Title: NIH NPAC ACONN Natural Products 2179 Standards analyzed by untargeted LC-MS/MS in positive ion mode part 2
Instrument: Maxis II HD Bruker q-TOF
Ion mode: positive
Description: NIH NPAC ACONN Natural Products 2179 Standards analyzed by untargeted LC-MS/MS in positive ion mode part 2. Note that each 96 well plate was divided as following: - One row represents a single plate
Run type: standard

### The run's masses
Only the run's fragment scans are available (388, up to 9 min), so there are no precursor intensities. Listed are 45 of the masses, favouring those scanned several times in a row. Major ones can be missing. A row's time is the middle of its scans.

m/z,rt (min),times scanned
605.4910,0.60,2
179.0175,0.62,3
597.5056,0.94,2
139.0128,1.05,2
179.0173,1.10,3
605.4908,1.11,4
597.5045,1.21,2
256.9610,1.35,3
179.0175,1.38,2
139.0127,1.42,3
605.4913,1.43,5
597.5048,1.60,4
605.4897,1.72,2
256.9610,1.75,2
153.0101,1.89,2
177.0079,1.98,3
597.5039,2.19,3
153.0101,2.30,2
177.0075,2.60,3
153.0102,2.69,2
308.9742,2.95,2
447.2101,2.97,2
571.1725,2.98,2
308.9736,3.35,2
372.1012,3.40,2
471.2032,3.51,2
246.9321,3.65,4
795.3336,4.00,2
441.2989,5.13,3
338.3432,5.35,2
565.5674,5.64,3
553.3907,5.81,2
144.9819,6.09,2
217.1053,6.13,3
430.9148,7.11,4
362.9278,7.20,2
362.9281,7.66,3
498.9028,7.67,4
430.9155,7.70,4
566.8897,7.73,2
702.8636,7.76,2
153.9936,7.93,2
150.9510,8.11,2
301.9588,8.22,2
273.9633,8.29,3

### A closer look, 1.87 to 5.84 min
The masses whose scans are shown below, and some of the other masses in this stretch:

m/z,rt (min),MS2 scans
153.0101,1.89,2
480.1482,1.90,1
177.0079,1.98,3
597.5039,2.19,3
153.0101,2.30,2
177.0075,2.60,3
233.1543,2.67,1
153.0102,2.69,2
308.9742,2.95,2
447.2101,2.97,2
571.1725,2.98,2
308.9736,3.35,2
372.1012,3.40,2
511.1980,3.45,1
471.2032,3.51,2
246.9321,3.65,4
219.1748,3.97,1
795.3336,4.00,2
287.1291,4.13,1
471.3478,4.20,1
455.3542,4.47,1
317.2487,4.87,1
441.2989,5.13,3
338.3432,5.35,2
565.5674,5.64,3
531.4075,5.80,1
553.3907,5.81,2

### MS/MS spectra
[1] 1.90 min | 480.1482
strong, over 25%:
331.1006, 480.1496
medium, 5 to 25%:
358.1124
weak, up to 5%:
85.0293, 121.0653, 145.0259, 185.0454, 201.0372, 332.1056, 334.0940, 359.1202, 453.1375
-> Ion C20H27NNaO11+, likely [M+Na]+ of C20H27NO11; structure open. (p = 0.97).
Possible structures for C20H27NO11 [M+Na]+ (probability): CC1OC(OC2C(OC(C#N)c3ccc(O)cc3)OC(CO)C(O)C2O)C(O)C(O)C1O (0.13); something else (0.87)

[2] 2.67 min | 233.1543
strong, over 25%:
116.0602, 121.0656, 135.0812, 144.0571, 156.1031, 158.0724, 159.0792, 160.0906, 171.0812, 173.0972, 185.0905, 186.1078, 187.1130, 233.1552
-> The ion is C15H21O2+. (p = 0.98)

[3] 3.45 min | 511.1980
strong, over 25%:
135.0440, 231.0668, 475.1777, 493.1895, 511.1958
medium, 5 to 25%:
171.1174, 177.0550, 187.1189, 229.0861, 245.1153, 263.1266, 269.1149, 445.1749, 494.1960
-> Best structure, with high confidence: C=C1CC2C3(C)C(=C(O)C(=O)C2(C)C2(C(=O)OC)C(=O)C(C)OC(=O)C12C)C(C)(C)C(=O)CC3O (C26H32O9, [M+Na]+). (p = 1.00).
Possible structures for C26H32O9 [M+Na]+ (probability): C=C1CC2C3(C)C(=C(O)C(=O)C2(C)C2(C(=O)OC)C(=O)C(C)OC(=O)C12C)C(C)(C)C(=O)CC3O (1.00); something else (0.00)

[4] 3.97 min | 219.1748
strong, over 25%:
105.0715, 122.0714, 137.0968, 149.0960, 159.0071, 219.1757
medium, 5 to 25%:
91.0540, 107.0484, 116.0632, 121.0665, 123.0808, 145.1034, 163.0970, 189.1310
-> The ion is C15H23O+. (p = 0.98)

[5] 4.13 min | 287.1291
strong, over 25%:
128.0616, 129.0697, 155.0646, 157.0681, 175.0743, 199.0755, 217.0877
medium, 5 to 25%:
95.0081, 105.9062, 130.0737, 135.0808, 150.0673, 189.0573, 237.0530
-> The ion is C17H19O4+. (p = 0.99).
Possible structures for C17H18O4 [M+H]+ (probability): C=C(COC(=O)C(C)C)c1cc2cc(C(C)=O)ccc2o1 (in silico) (0.12); something else (0.88)

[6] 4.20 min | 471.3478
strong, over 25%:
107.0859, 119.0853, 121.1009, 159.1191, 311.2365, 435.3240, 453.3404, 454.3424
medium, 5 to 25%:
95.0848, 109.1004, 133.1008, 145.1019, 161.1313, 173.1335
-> The ion is C30H47O4+. (p = 0.99)

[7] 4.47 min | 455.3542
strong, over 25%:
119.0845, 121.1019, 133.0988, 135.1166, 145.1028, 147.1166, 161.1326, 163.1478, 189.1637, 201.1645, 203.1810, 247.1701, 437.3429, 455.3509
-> The ion is C30H47O3+. (p = 0.98).
Possible structures for C30H46O3 [M+H]+ (probability): Sanguisorbigenin, CC1=C(C)C2C3=CCC4C5(C)CCC(O)C(C)(C)C5CCC4(C)C3(C)CCC2(C(=O)O)CC1 (0.13); 3-Hydroxy-11-ursen-28,13-olide, CC1CCC23CCC4(C)C5(C)CCC6C(C)(C)C(O)CCC6(C)C5C=CC4(OC2=O)C3C1C (0.13); Abruslactone A, CC12CC(OC1=O)C1(C)CCC3(C)C(=CCC4C5(C)CCC(O)C(C)(C)C5CCC43C)C1C2 (0.10); something else (0.64)

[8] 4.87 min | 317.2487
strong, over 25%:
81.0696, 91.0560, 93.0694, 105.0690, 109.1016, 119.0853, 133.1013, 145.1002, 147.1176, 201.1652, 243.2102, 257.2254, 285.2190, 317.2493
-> The ion is C21H33O2+. (p = 0.99)

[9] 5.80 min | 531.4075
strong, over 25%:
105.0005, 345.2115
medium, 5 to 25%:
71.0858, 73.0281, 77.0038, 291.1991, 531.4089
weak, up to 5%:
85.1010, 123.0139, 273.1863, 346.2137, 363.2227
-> Ion C30H59O5S+, likely [M+H]+ of C30H58O5S; structure open. (p = 0.99).
Possible structures for C30H58O5S [M+H]+ (probability): Didodecyl 3,3'-sulphinylbispropionate, CCCCCCCCCCCCOC(=O)CC[S+]([O-])CCC(=O)OCCCCCCCCCCCC (0.44); CCCCCCCCCCCCOC(=O)CCSCCC(=O)OCCCCCCC(O)CCCCC (0.04); CCCCCCCCCCCCOC(=O)CCSCC(O)C(=O)OCCCCCCCCCCCC (0.03); CCCCCCCCCCCCOC(=O)CCSCCC(=O)OCCCCCCCCCCCCO (in silico) (0.03); something else (0.46)

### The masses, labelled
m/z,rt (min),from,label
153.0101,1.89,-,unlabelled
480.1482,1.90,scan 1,probably C20H27NO11 [M+Na]+
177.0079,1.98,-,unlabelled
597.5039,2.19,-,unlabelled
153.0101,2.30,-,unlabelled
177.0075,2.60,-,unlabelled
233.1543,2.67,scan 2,C15H21O2+
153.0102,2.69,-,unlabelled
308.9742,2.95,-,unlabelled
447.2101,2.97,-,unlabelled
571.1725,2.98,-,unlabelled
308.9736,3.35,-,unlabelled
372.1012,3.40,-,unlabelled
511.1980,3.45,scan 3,"C=C1CC2C3(C)C(=C(O)C(=O)C2(C)C2(C(=O)OC)C(=O)C(C)OC(=O)C12C)C(C)(C)C(=O)CC3O, C26H32O9 [M+Na]+"
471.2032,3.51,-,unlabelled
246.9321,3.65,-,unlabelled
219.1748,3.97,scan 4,C15H23O+
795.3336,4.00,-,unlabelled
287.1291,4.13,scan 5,C17H19O4+
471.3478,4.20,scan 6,C30H47O4+
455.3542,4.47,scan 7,C30H47O3+
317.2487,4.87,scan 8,C21H33O2+
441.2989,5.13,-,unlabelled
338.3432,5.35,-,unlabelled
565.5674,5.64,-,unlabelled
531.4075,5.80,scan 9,probably C30H58O5S [M+H]+
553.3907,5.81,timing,probably [M+Na]+ of the molecule that gives 531.4075 (C30H58O5S)

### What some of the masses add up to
- At 5.80 min, 2 masses probably come from one molecule, C30H58O5S: 531.4075 [M+H]+ and 553.3907 [M+Na]+.